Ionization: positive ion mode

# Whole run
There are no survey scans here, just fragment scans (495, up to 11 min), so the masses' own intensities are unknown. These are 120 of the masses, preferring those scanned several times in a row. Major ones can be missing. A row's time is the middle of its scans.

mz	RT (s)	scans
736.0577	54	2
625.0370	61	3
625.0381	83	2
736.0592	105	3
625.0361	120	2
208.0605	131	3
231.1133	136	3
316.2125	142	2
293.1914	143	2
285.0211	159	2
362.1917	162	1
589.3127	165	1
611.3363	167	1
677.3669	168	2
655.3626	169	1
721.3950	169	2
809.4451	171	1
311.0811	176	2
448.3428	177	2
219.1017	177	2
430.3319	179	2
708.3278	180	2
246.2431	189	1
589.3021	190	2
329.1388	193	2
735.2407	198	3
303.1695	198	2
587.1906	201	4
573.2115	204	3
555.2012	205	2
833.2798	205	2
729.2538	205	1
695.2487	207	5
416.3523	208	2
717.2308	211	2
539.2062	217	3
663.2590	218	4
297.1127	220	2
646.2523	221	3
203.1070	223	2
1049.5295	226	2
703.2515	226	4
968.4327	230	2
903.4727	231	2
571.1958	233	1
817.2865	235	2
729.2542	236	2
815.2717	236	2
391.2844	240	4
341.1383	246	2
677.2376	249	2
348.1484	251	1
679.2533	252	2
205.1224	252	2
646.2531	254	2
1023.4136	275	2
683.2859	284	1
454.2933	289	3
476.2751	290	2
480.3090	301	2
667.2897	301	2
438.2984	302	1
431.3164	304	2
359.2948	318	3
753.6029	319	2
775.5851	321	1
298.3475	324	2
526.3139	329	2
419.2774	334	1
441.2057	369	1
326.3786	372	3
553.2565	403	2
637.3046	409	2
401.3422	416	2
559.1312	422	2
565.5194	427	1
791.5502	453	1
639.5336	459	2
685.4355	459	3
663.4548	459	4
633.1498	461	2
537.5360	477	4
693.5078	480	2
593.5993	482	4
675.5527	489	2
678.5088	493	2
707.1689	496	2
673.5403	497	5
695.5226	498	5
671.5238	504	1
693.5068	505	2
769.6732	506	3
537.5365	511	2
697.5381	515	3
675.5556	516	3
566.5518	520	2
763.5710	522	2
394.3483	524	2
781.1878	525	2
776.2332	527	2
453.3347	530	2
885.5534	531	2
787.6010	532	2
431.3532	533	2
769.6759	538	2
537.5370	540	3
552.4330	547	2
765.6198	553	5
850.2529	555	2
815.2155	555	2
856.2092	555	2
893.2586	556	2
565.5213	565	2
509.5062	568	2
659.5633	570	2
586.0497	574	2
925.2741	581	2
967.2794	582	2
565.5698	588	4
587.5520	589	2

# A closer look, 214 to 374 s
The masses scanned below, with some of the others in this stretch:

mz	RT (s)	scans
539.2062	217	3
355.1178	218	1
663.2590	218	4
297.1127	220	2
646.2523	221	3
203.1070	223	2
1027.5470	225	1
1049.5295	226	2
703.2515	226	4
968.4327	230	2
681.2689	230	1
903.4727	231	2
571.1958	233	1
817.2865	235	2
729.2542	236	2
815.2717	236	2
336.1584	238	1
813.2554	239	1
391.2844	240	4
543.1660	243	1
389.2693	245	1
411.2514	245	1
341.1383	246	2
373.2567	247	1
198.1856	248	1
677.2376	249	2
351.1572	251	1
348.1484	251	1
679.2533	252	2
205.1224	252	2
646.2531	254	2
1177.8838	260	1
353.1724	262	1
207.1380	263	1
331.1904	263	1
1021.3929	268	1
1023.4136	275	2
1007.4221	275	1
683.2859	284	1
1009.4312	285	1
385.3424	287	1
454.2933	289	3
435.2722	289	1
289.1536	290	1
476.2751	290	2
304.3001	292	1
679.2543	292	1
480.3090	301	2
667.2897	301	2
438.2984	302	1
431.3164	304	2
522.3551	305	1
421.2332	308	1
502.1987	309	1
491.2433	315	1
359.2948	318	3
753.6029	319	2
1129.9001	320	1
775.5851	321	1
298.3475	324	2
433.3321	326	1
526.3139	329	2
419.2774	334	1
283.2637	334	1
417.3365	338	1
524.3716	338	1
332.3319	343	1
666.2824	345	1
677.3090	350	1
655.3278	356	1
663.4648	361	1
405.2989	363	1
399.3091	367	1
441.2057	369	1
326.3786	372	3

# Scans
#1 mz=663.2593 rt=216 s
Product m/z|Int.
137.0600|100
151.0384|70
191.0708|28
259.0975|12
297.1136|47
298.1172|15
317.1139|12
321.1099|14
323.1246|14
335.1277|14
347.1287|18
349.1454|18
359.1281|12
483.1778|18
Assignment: Best ion formula, uncertain: C40H39O9+. Confidence 0.59.
Annotated peaks:
- m/z 137.0600 C8H9O2+
- m/z 151.0384 C8H7O3+
- m/z 191.0708 C11H11O3+
- m/z 259.0975 C15H15O4+
- m/z 297.1136 C18H17O4+
- m/z 335.1277 C21H19O4+
- m/z 347.1287 C22H19O4+
- m/z 359.1281 C23H19O4+

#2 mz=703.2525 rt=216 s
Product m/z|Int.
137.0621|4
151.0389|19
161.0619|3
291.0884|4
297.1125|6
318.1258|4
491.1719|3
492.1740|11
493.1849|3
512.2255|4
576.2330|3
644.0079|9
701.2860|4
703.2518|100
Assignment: Best ion formula, uncertain: C40H40NaO10+. This scan alone may not settle the call.

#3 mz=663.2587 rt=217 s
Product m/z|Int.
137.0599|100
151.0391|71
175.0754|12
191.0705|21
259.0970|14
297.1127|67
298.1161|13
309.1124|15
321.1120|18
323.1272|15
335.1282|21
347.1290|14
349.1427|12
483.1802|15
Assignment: Best ion formula, uncertain: C40H39O9+. Confidence 0.59.
Annotated peaks:
- m/z 137.0599 C8H9O2+
- m/z 151.0391 C8H7O3+
- m/z 175.0754 C11H11O2+
- m/z 191.0705 C11H11O3+
- m/z 259.0970 C15H15O4+
- m/z 297.1127 C18H17O4+
- m/z 309.1124 C19H17O4+
- m/z 321.1120 C20H17O4+
- m/z 323.1272 C20H19O4+
- m/z 335.1282 C21H19O4+
- m/z 347.1290 C22H19O4+
- m/z 483.1802 C30H27O6+ loss of C10H12O3

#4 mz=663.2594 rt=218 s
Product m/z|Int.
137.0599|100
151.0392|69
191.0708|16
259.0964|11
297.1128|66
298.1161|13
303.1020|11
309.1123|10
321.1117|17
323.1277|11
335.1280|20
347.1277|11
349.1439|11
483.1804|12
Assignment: Best ion formula, uncertain: C40H39O9+. Confidence 0.59.
Annotated peaks:
- m/z 137.0599 C8H9O2+
- m/z 151.0392 C8H7O3+
- m/z 191.0708 C11H11O3+
- m/z 259.0964 C15H15O4+
- m/z 297.1128 C18H17O4+
- m/z 303.1020 C20H15O3+
- m/z 309.1123 C19H17O4+
- m/z 321.1117 C20H17O4+
- m/z 323.1277 C20H19O4+
- m/z 335.1280 C21H19O4+
- m/z 347.1277 C22H19O4+
- m/z 349.1439 C22H21O4+
- m/z 483.1804 C30H27O6+ loss of C10H12O3

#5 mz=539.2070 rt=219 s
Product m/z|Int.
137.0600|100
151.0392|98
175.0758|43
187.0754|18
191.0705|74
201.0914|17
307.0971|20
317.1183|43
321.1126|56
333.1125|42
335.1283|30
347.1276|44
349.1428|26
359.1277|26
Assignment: C33H31O7+ fits the precursor's mass; [M+H]+ of C33H30O7. Structure not assigned.
Annotated peaks:
- m/z 137.0600 C8H9O2+
- m/z 151.0392 C8H7O3+
- m/z 175.0758 C11H11O2+
- m/z 187.0754 C12H11O2+
- m/z 191.0705 C11H11O3+
- m/z 201.0914 C13H13O2+
- m/z 307.0971 C19H15O4+
- m/z 317.1183 C21H17O3+
- m/z 321.1126 C20H17O4+
- m/z 333.1125 C21H17O4+
- m/z 335.1283 C21H19O4+
- m/z 347.1276 C22H19O4+ loss of C11H12O3
- m/z 349.1428 C22H21O4+ loss of C11H10O3
- m/z 359.1277 C23H19O4+ loss of C10H12O3

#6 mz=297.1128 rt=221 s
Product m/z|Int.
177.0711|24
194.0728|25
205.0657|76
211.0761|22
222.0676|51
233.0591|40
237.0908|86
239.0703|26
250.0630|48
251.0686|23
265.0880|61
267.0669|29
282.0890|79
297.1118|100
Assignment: Likely formula C18H16O4 ([M+H]+, ion C18H17O4+). Confidence 0.77.
Annotated peaks:
- m/z 177.0711 C14H9+ loss of C4H8O4
- m/z 194.0728 C14H10O+•
- m/z 205.0657 C15H9O+ loss of C3H8O3
- m/z 211.0761 C14H11O2+ loss of C4H6O2
- m/z 222.0676 C15H10O2+•
- m/z 233.0591 C16H9O2+
- m/z 237.0908 C16H13O2+ loss of C2H4O2
- m/z 239.0703 C15H11O3+ loss of C3H6O
- m/z 250.0630 C16H10O3+•
- m/z 282.0890 C17H14O4+•
- m/z 297.1118 C18H17O4+ precursor
Structure candidates for C18H16O4 [M+H]+, most likely first:
- 5-(4-hydroxy-3-methoxyphenyl)-3-methoxynaphthalen-2-ol, COc1cc(-c2cccc3cc(O)c(OC)cc23)ccc1O, p=37%
- Dehydroxymethylailanthoidol, C=Cc1cc(OC)c2oc(-c3ccc(O)c(OC)c3)cc2c1, p=11%
- 8-(4-hydroxy-3-methoxyphenyl)-3-methoxynaphthalen-2-ol, COc1cc(-c2cccc3cc(OC)c(O)cc23)ccc1O, p=9%
- COc1ccc(C=Cc2cc(OC)c3ccoc3c2)cc1O, p=5%
- COc1ccc(C=Cc2cc(OC)c3occc3c2)cc1O, p=5%
- other, p=33%

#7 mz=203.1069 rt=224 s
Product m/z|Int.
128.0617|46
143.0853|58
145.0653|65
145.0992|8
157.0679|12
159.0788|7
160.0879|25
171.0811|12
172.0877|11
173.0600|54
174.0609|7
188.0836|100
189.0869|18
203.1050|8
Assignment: The ion is C13H15O2+. Confidence 1.00. Class: Naphthalenes.
Annotated peaks:
- m/z 128.0617 C10H8+•
- m/z 143.0853 C11H11+ loss of C2H4O2
- m/z 145.0653 C10H9O+ loss of C3H6O
- m/z 160.0879 C11H12O+•
- m/z 171.0811 C12H11O+ loss of CH4O
- m/z 172.0877 C12H12O+•
- m/z 173.0600 C11H9O2+ loss of C2H6
- m/z 188.0836 C12H12O2+•
- m/z 203.1050 C13H15O2+ precursor

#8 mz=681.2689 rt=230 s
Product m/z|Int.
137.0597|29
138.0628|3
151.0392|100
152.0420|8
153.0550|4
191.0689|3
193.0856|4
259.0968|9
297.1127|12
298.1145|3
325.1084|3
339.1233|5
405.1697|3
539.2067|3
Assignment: Tentatively Ramonanin B, (rel)-, C=C1C(c2ccc(O)c(OC)c2)OC(c2ccc(O)c(OC)c2)C12CCC1=C(C2)C(c2ccc(O)c(OC)c2)OC1c1ccc(O)c(OC)c1 (C40H40O10, [M+H]+). Confidence 0.69.
Annotated peaks:
- m/z 137.0597 C8H9O2+
- m/z 151.0392 C8H7O3+
- m/z 259.0968 C15H15O4+
- m/z 297.1127 C18H17O4+
- m/z 339.1233 C20H19O5+
Structure candidates for C40H40O10 [M+H]+, most likely first:
- Ramonanin B, (rel)-, C=C1C(c2ccc(O)c(OC)c2)OC(c2ccc(O)c(OC)c2)C12CCC1=C(C2)C(c2ccc(O)c(OC)c2)OC1c1ccc(O)c(OC)c1, p=69%
- other, p=31%

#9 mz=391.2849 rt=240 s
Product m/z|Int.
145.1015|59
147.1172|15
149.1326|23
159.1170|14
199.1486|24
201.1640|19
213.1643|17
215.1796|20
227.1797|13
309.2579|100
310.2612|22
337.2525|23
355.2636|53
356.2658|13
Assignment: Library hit: 12-Ketolithocholic acid; C24H38O4; [M+H]+; CC(CCC(=O)O)C1CCC2C3CCC4CC(O)CCC4(C)C3CC(=O)C12C. (Lipids and lipid-like molecules / Steroids and steroid derivatives).
Annotated peaks:
- m/z 145.1015 C11H13+
- m/z 147.1172 C11H15+
- m/z 149.1326 C11H17+
- m/z 159.1170 C12H15+
- m/z 199.1486 C15H19+ loss of C9H20O4
- m/z 201.1640 C15H21+ loss of C9H18O4
- m/z 213.1643 C16H21+ loss of C8H18O4
- m/z 215.1796 C16H23+ loss of C8H16O4
- m/z 227.1797 C17H23+ loss of C7H16O4
- m/z 309.2579 C23H33+
- m/z 337.2525 C24H33O+ loss of 3 H2O
- m/z 355.2636 C24H35O2+ loss of 2 H2O

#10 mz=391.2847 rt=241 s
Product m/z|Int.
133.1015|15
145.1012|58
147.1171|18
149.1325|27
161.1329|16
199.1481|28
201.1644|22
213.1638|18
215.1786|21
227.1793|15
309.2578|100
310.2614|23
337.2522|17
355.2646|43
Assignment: Neutral formula C24H38O4 ([M+H]+); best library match 12-Ketolithocholic acid, SMILES CC(CCC(=O)O)C1CCC2C3CCC4CC(O)CCC4(C)C3CC(=O)C12C. (Lipids and lipid-like molecules > Steroids and steroid derivatives).
Annotated peaks:
- m/z 133.1015 C10H13+
- m/z 145.1012 C11H13+
- m/z 147.1171 C11H15+
- m/z 149.1325 C11H17+
- m/z 161.1329 C12H17+
- m/z 199.1481 C15H19+ loss of C9H20O4
- m/z 201.1644 C15H21+ loss of C9H18O4
- m/z 213.1638 C16H21+ loss of C8H18O4
- m/z 227.1793 C17H23+ loss of C7H16O4
- m/z 309.2578 C23H33+
- m/z 337.2522 C24H33O+ loss of 3 H2O
- m/z 355.2646 C24H35O2+ loss of 2 H2O

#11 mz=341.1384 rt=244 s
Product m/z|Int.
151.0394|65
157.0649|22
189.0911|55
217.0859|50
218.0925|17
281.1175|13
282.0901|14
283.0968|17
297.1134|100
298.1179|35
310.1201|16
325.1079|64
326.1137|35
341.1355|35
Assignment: Tentative: alpha-guaiaconic acid (C20H20O5, [M+H]+), COc1cc(-c2oc(-c3ccc(O)c(OC)c3)c(C)c2C)ccc1O, or a close isomer. Belongs to Benzenoids > Phenols.
Annotated peaks:
- m/z 151.0394 C8H7O3+ loss of C12H14O2
- m/z 157.0649 C11H9O+ loss of C9H12O4
- m/z 189.0911 C12H13O2+ loss of C8H8O3
- m/z 217.0859 C13H13O3+ loss of C7H8O2
- m/z 281.1175 C18H17O3+ loss of C2H4O2
- m/z 282.0901 C17H14O4+•
- m/z 283.0968 C17H15O4+ loss of C3H6O
- m/z 297.1134 C18H17O4+ loss of C2H4O
- m/z 310.1201 C19H18O4+•
- m/z 325.1079 C19H17O5+ loss of CH4
- m/z 341.1355 C20H21O5+ precursor

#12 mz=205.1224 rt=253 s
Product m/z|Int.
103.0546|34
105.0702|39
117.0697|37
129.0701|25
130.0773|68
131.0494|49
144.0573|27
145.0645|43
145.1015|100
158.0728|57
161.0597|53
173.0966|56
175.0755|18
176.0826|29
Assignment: The ion is C13H17O2+. Confidence 0.98.
Annotated peaks:
- m/z 103.0546 C8H7+ loss of C5H10O2
- m/z 105.0702 C8H9+ loss of C5H8O2
- m/z 117.0697 C9H9+ loss of C4H8O2
- m/z 129.0701 C10H9+ loss of C3H8O2
- m/z 130.0773 C10H10+•
- m/z 131.0494 C9H7O+ loss of C4H10O
- m/z 144.0573 C10H8O+•
- m/z 145.0645 C10H9O+ loss of C3H8O
- m/z 145.1015 C11H13+ loss of C2H4O2
- m/z 158.0728 C11H10O+•
- m/z 161.0597 C10H9O2+ loss of C3H8
- m/z 173.0966 C12H13O+ loss of CH4O
- m/z 175.0755 C11H11O2+ loss of C2H6
- m/z 176.0826 C11H12O2+•

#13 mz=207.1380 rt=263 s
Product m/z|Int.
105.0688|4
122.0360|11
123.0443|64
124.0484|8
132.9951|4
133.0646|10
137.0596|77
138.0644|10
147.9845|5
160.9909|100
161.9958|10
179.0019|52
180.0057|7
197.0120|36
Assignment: Best ion formula, uncertain: C13H19O2+. The call may need more than this one scan. Some main peaks are unassigned, so the spectrum may be mixed.

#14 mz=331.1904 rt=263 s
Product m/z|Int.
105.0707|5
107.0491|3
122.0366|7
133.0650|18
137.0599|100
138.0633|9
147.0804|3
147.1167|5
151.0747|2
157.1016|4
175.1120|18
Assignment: [M+H]+ of C20H26O4, probably dihydroguaiaretic acid, COc1cc(CC(C)C(C)Cc2ccc(O)c(OC)c2)ccc1O. Confidence 0.73. Class: Dibenzylbutane lignans.
Annotated peaks:
- m/z 105.0707 C8H9+
- m/z 133.0650 C9H9O+ loss of C11H18O3
- m/z 137.0599 C8H9O2+ (*Cc1ccc(O)c(OC)c1)
- m/z 147.1167 C11H15+ loss of C9H12O4
- m/z 175.1120 C12H15O+ loss of C8H12O3
Structure candidates for C20H26O4 [M+H]+, most likely first:
- dihydroguaiaretic acid, COc1cc(CC(C)C(C)Cc2ccc(O)c(OC)c2)ccc1O, p=73%
- other, p=27%

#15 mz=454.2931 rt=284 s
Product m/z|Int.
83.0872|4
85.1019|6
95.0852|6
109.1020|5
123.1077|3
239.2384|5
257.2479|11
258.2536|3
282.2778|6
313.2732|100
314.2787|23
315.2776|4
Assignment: Fragments are those of a lysophosphatidylethanolamine. Mass fits LPE 16:0, C21H44NO7P, as [M+H]+.
Annotated peaks:
- m/z 85.1019 C6H13+
- m/z 95.0852 C7H11+
- m/z 109.1020 C8H13+
- m/z 257.2479 C16H33O2+ loss of C5H12NO5P
- m/z 313.2732 C19H37O3+ loss of C2H8NO4P

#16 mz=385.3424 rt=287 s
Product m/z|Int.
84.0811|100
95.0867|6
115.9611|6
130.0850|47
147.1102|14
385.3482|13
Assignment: Tentatively Lys-C16:0, CCCCCCCCCCCCCCCC(=O)NC(CCCCN)C(=O)O or a related isomer (C22H44N2O3, [M+H]+). Confidence 0.52. Class: Carboxylic acids and derivatives. This scan alone may not settle the call.
Annotated peaks:
- m/z 84.0811 C5H10N+

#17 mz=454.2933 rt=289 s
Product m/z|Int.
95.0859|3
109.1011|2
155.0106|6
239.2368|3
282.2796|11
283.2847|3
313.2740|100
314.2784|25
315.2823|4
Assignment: Lipid: LPE 16:0 (C21H44NO7P, [M+H]+).
Annotated peaks:
- m/z 155.0106 C3H8O5P+
- m/z 282.2796 C18H36NO+ loss of C3H9O6P
- m/z 313.2740 C19H37O3+ loss of C2H8NO4P

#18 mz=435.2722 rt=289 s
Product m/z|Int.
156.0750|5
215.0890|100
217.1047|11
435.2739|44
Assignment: Best ion formula, uncertain: C23H40NaO6+. Confidence 0.66.
Annotated peaks:
- m/z 215.0890 C8H16NaO5+
- m/z 217.1047 C8H18NaO5+
- m/z 435.2739 C23H40NaO6+ precursor
Structure candidates for C23H40O6 [M+Na]+, most likely first:
- CCCCCCCCCc1ccc(OOCCOCCOCCOCCO)cc1, p=23%
- other, p=77%

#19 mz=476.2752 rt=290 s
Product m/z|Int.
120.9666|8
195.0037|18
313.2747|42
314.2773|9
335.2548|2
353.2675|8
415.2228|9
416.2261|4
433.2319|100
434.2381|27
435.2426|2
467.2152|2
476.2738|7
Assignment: Elutes with scan 15, and together they fit one molecule, C21H44NO7P, as [M+H]+ there and [M+Na]+ here. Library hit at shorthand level: LPE 16:0 | C21H44NO7P | [M+Na]+. Belongs to lysophosphatidylethanolamine.
Annotated peaks:
- m/z 195.0037 C3H9NaO6P+
- m/z 313.2747 C19H37O3+ loss of C2H7NNaO4P
- m/z 353.2675 C19H38NaO4+ loss of C2H6NO3P
- m/z 415.2228 C19H37NaO6P+ loss of C2H7NO
- m/z 433.2319 C19H39NaO7P+ loss of C2H5N
- m/z 476.2738 C21H44NNaO7P+ precursor

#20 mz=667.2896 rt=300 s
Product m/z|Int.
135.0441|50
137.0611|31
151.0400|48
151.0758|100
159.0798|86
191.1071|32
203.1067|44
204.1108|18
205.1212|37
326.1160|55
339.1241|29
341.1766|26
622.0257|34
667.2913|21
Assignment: By mass alone: 151.0758 C9H11O2+.

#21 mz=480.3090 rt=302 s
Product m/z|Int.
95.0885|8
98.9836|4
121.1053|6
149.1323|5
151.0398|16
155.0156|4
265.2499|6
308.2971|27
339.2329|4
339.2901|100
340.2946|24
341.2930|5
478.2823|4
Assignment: [M+H]+ of LPE 18:1, C23H46NO7P (rule-based lipid annotation).
Annotated peaks:
- m/z 149.1323 C11H17+
- m/z 151.0398 C8H7O3+
- m/z 339.2901 C21H39O3+ loss of C2H8NO4P

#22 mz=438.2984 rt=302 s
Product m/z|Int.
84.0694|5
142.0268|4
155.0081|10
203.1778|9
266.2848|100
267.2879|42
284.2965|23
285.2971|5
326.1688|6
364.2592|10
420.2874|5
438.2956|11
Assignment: Probably LPE O-16:1, C21H44NO6P, as [M+H]+. This scan alone may not settle the call. Confidence 0.87.
Annotated peaks:
- m/z 142.0268 C2H9NO4P+
- m/z 266.2848 C18H36N+ loss of C3H9O6P
- m/z 420.2874 C21H43NO5P+ loss of H2O
- m/z 438.2956 C21H45NO6P+ precursor

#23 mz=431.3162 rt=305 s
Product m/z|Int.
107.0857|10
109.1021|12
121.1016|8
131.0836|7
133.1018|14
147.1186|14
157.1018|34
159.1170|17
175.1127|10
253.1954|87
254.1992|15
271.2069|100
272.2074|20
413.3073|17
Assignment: Likely formula C27H42O4 ([M+H]+, ion C27H43O4+). Confidence 0.97. Class: Steroids and steroid derivatives.
Annotated peaks:
- m/z 107.0857 C8H11+
- m/z 109.1021 C8H13+
- m/z 121.1016 C9H13+
- m/z 133.1018 C10H13+
- m/z 157.1018 C12H13+
- m/z 159.1170 C12H15+
- m/z 175.1127 C12H15O+
- m/z 253.1954 C19H25+ loss of C8H18O4
- m/z 271.2069 C19H27O+ loss of C8H16O3

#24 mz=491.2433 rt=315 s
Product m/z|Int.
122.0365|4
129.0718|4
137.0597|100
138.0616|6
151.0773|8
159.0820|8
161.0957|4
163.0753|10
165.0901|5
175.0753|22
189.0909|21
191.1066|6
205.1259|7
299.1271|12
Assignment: Best ion formula, uncertain: C30H35O6+. Confidence 0.81.
Annotated peaks:
- m/z 137.0597 C8H9O2+
- m/z 161.0957 C11H13O+
- m/z 163.0753 C10H11O2+
- m/z 175.0753 C11H11O2+
- m/z 189.0909 C12H13O2+
- m/z 191.1066 C12H15O2+

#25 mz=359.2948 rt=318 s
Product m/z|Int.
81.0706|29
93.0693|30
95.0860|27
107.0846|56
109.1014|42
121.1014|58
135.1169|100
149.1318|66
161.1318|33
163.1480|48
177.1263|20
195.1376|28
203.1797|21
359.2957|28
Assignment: Tentatively Lithocholic acid, CC(CCC(=O)O)C1CCC2C3CCC4CC(O)CCC4(C)C3CCC12C (C24H40O3, [M+H-H2O]+). Confidence 0.60. Class: Steroids and steroid derivatives.
Annotated peaks:
- m/z 81.0706 C6H9+
- m/z 93.0693 C7H9+
- m/z 95.0860 C7H11+
- m/z 109.1014 C8H13+
- m/z 121.1014 C9H13+
- m/z 135.1169 C10H15+
- m/z 149.1318 C11H17+
- m/z 161.1318 C12H17+ loss of C12H22O2
- m/z 163.1480 C12H19+ loss of C12H20O2
- m/z 195.1376 C12H19O2+ loss of C12H20
- m/z 203.1797 C15H23+ loss of C9H16O2
- m/z 359.2957 C24H39O2+ precursor
Structure candidates for C24H40O3 [M+H-H2O]+, most likely first:
- Lithocholic acid, CC(CCC(=O)O)C1CCC2C3CCC4CC(O)CCC4(C)C3CCC12C, p=60%
- CC(CCC(=O)O)C1CCC2C3CCC4CCCC(O)C4(C)C3CCC12C, p=4%
- 7alpha-Hydroxy-5beta-cholan-24-oic Acid, CC(CCC(=O)O)C1CCC2C3C(O)CC4CCCCC4(C)C3CCC12C, p=3%
- other, p=33%

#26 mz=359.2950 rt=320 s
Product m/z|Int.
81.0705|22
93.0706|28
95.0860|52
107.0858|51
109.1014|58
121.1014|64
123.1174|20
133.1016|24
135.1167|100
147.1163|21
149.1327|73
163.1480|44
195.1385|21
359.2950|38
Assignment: The ion is C24H39O2+. Confidence 1.00. Class: Steroids and steroid derivatives.
Annotated peaks:
- m/z 81.0705 C6H9+
- m/z 93.0706 C7H9+
- m/z 95.0860 C7H11+
- m/z 107.0858 C8H11+
- m/z 109.1014 C8H13+
- m/z 121.1014 C9H13+
- m/z 123.1174 C9H15+
- m/z 133.1016 C10H13+
- m/z 135.1167 C10H15+
- m/z 147.1163 C11H15+
- m/z 149.1327 C11H17+
- m/z 163.1480 C12H19+ loss of C12H20O2
- m/z 195.1385 C12H19O2+ loss of C12H20
- m/z 359.2950 C24H39O2+ precursor

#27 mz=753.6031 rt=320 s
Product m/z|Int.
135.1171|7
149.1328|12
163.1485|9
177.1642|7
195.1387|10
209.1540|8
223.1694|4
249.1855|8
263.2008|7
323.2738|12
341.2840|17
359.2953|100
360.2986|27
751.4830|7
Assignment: Comes out with scan 25, and the two masses fit one molecule, C24H40O3, as [M+H-H2O]+ there and [2M+H]+ here. That would make the ion C48H81O6+.
Annotated peaks:
- m/z 135.1171 C10H15+
- m/z 149.1328 C11H17+
- m/z 163.1485 C12H19+
- m/z 177.1642 C13H21+
- m/z 195.1387 C12H19O2+
- m/z 209.1540 C13H21O2+
- m/z 223.1694 C14H23O2+
- m/z 249.1855 C16H25O2+
- m/z 263.2008 C17H27O2+
- m/z 323.2738 C24H35+
- m/z 341.2840 C24H37O+
- m/z 359.2953 C24H39O2+

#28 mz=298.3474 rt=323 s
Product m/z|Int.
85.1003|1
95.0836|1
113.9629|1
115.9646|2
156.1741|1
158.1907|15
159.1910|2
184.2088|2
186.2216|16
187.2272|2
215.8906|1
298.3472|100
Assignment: The ion is C20H44N+. Confidence 0.96. Class: Organonitrogen compounds. This scan alone may not settle the call.
Annotated peaks:
- m/z 85.1003 C6H13+
- m/z 156.1741 C10H22N+ loss of C10H22
- m/z 158.1907 C10H24N+ loss of C10H20
- m/z 186.2216 C12H28N+ loss of C8H16
- m/z 298.3472 C20H44N+ precursor

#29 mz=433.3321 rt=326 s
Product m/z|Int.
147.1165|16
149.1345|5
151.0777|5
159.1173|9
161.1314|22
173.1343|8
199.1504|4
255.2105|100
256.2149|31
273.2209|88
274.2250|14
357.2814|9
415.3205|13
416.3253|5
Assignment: Tentatively Gitogenin, CC1CCC2(OC1)OC1CC3C4CCC5CC(O)C(O)CC5(C)C4CCC3(C)C1C2C or a related isomer (C27H44O4, [M+H]+). This scan alone may not settle the call. Confidence 0.50.
Annotated peaks:
- m/z 147.1165 C11H15+
- m/z 159.1173 C12H15+
- m/z 255.2105 C19H27+ loss of C8H18O4
- m/z 273.2209 C19H29O+ loss of C8H16O3
- m/z 415.3205 C27H43O3+ loss of H2O
Structure candidates for C27H44O4 [M+H]+, most likely first:
- Gitogenin, CC1CCC2(OC1)OC1CC3C4CCC5CC(O)C(O)CC5(C)C4CCC3(C)C1C2C, p=35%
- Rockogenin, CC1CCC2(OC1)OC1CC3C4CCC5CC(O)CCC5(C)C4CC(O)C3(C)C1C2C, p=6%
- Chlorogenin, CC1CCC2(OC1)OC1CC3C4CC(O)C5CC(O)CCC5(C)C4CCC3(C)C1C2C, p=5%
- 5beta-spirostan-1beta,3alpha-diol, CC1CCC2(OC1)OC1CC3C4CCC5CC(O)CC(O)C5(C)C4CCC3(C)C1C2C, p=4%
- other, p=50%

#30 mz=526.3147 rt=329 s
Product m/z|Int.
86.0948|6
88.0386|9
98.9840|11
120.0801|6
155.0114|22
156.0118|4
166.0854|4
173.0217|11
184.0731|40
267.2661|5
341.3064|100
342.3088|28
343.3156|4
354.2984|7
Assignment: A weak lead: LPS 18:0, C24H48NO9P, [M+H]+. Confidence 0.56.
Annotated peaks:
- m/z 88.0386 C3H6NO2+
- m/z 98.9840 H4O4P+
- m/z 120.0801 C8H10N+
- m/z 155.0114 C3H8O5P+
- m/z 173.0217 C3H10O6P+
- m/z 184.0731 C5H15NO4P+
- m/z 341.3064 C21H41O3+ loss of C3H8NO6P

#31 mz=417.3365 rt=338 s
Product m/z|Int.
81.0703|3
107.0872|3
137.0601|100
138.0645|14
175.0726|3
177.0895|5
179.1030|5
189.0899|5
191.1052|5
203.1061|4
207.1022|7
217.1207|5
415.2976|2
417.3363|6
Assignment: The ion is C27H45O3+. This scan alone may not settle the call. Confidence 0.97.
Annotated peaks:
- m/z 137.0601 C8H9O2+
- m/z 203.1061 C13H15O2+
- m/z 207.1022 C12H15O3+
- m/z 417.3363 C27H45O3+ precursor

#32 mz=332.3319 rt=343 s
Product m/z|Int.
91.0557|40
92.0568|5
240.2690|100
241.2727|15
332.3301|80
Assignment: Tentatively Benzyl-dimethyl-tetradecylammonium, CCCCCCCCCCCCCC[N+](C)(C)Cc1ccccc1 or a related isomer (C23H42N, [M]+). Confidence 0.54. Class: Benzene and substituted derivatives. This scan alone may not settle the call.
Annotated peaks:
- m/z 240.2690 C16H34N+ loss of C7H8
- m/z 332.3301 C23H42N+ precursor

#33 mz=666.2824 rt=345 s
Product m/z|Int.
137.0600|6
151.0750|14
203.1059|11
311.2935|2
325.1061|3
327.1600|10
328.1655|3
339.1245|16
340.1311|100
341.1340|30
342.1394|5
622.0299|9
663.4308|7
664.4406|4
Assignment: By mass alone: 137.0600 C8H9O2+. Candidate ion formulas, none certain: C33H43F3N3O6S+ 0.27.

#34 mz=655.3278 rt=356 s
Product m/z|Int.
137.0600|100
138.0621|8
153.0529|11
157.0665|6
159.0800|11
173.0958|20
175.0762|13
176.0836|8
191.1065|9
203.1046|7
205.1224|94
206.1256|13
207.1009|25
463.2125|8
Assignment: Best ion formula, uncertain: C40H47O8+. Confidence 0.58.
Annotated peaks:
- m/z 137.0600 C8H9O2+
- m/z 159.0800 C11H11O+
- m/z 173.0958 C12H13O+
- m/z 175.0762 C11H11O2+
- m/z 191.1065 C12H15O2+
- m/z 205.1224 C13H17O2+
- m/z 207.1009 C12H15O3+
- m/z 463.2125 C28H31O6+ loss of C12H16O2
Structure candidates for C40H46O8 [M+H]+, most likely first:
- CCCc1cc(OC)c2c(c1)C(C)C(c1cc(OC)c(O)c(-c3cc(C4Oc5c(OC)cc(CCC)cc5C4C)cc(OC)c3O)c1)O2, p=18%
- Argenteane, COc1cc(CC(C)C(C)Cc2ccc3c(c2)OCO3)cc(-c2cc(CC(C)C(C)Cc3ccc4c(c3)OCO4)cc(OC)c2O)c1O, p=6%
- other, p=76%

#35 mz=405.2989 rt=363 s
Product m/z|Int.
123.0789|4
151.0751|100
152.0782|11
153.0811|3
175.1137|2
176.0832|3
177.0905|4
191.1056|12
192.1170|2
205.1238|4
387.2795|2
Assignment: Best ion formula, uncertain: C25H41O4+. Another ion of the same compound would help confirm this. Confidence 0.55.
Annotated peaks:
- m/z 151.0751 C9H11O2+

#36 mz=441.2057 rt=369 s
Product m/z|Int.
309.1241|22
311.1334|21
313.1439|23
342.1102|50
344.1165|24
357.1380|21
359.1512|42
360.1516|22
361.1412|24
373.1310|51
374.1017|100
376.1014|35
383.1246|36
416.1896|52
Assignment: Reads as metal adduct ion. Confidence 0.50.

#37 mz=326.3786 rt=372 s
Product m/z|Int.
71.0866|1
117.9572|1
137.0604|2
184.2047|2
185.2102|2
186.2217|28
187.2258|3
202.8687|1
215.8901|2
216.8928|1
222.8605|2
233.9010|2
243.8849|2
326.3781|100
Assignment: Tentatively Didecyl-dimethylammonium, CCCCCCCCCC[N+](C)(C)CCCCCCCCCC or a related isomer (C22H48N, [M]+). Confidence 0.64. Class: Organonitrogen compounds.
Annotated peaks:
- m/z 71.0866 C5H11+
- m/z 186.2217 C12H28N+ loss of C10H20
- m/z 326.3781 C22H48N+ precursor

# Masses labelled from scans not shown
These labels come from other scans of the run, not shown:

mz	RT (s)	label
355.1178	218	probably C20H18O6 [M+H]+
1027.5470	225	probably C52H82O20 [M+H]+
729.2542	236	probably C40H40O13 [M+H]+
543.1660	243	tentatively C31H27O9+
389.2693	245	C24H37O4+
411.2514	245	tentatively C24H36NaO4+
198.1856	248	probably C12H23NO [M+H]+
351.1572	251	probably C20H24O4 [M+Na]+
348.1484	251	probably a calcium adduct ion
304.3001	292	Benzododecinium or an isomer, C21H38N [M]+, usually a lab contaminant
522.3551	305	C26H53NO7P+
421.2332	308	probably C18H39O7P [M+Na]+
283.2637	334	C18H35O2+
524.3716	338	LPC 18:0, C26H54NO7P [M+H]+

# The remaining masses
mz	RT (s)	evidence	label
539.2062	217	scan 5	probably C33H30O7 [M+H]+
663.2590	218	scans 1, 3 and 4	tentatively C40H39O9+
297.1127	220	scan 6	probably C18H16O4 [M+H]+
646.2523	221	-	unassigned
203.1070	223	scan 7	C13H15O2+
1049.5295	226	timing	probably [M+Na]+ of the molecule that gives 1027.5470 (C52H82O20)
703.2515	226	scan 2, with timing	probably [M+Na]+ of the molecule that gives 681.2689 (tentatively Ramonanin B, (rel)-)
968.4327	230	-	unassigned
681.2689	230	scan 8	tentatively Ramonanin B, (rel)-, C40H40O10 [M+H]+
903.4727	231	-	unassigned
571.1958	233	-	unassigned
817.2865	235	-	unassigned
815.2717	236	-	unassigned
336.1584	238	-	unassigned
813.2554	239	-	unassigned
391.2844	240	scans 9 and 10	putatively 12-Ketolithocholic acid, C24H38O4 [M+H]+
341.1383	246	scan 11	tentatively alpha-guaiaconic acid or an isomer, C20H20O5 [M+H]+
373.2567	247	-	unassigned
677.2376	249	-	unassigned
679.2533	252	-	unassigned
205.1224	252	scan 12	C13H17O2+
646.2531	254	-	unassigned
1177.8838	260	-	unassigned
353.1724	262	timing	probably [M+Na]+ of the molecule that gives 331.1904 (likely dihydroguaiaretic acid)
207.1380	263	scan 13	tentatively C13H19O2+ (the spectrum may be mixed)
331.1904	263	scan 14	likely dihydroguaiaretic acid, C20H26O4 [M+H]+
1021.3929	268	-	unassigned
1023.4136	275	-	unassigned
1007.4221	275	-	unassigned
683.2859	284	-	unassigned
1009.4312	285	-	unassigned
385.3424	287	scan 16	tentatively Lys-C16:0 or an isomer, C22H44N2O3 [M+H]+
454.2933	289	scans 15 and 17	LPE 16:0, C21H44NO7P [M+H]+
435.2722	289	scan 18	tentatively C23H40NaO6+
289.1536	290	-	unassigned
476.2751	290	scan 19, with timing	probably [M+Na]+ of the molecule that gives 454.2933 (LPE 16:0)
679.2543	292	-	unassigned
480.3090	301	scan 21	LPE 18:1, C23H46NO7P [M+H]+
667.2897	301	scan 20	unassigned
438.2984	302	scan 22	likely LPE O-16:1, C21H44NO6P [M+H]+
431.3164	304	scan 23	probably C27H42O4 [M+H]+
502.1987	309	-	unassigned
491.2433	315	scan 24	tentatively C30H35O6+
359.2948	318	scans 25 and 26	tentatively Lithocholic acid, C24H40O3 [M+H-H2O]+
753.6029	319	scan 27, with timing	probably [2M+H]+ of the molecule that gives 359.2948 (tentatively Lithocholic acid)
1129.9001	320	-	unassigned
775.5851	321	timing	probably [2M+Na]+ of the molecule that gives 359.2948 (tentatively Lithocholic acid)
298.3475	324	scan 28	probably C20H44N+
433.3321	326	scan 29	tentatively Gitogenin or an isomer, C27H44O4 [M+H]+
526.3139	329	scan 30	tentatively LPS 18:0, C24H48NO9P [M+H]+
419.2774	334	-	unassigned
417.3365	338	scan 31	probably C27H45O3+
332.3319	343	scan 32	tentatively Benzyl-dimethyl-tetradecylammonium or an isomer, C23H42N [M]+, usually a lab contaminant
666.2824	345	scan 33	unassigned
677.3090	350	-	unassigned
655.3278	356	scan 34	tentatively C40H47O8+
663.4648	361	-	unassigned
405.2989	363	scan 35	tentatively C25H41O4+
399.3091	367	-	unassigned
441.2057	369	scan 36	probably a metal adduct ion
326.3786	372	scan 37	tentatively Didecyl-dimethylammonium or an isomer, C22H48N [M]+, usually a lab contaminant

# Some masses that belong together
- At 225 s, 2 masses probably come from one molecule, C52H82O20: 1027.5470 [M+H]+ and 1049.5295 [M+Na]+.
- At 230 s, 2 masses probably come from one molecule, tentatively Ramonanin B, (rel)- (C40H40O10): 681.2689 [M+H]+ and 703.2515 [M+Na]+.
- At 263 s, 2 masses probably come from one molecule, likely dihydroguaiaretic acid (C20H26O4): 331.1904 [M+H]+ and 353.1724 [M+Na]+.
- At 289 s, 2 masses probably come from one molecule, LPE 16:0 (C21H44NO7P): 454.2933 [M+H]+ and 476.2751 [M+Na]+.
- At 318 s, 3 masses probably come from one molecule, tentatively Lithocholic acid (C24H40O3): 359.2948 [M+H-H2O]+, 753.6029 [2M+H]+ and 775.5851 [2M+Na]+.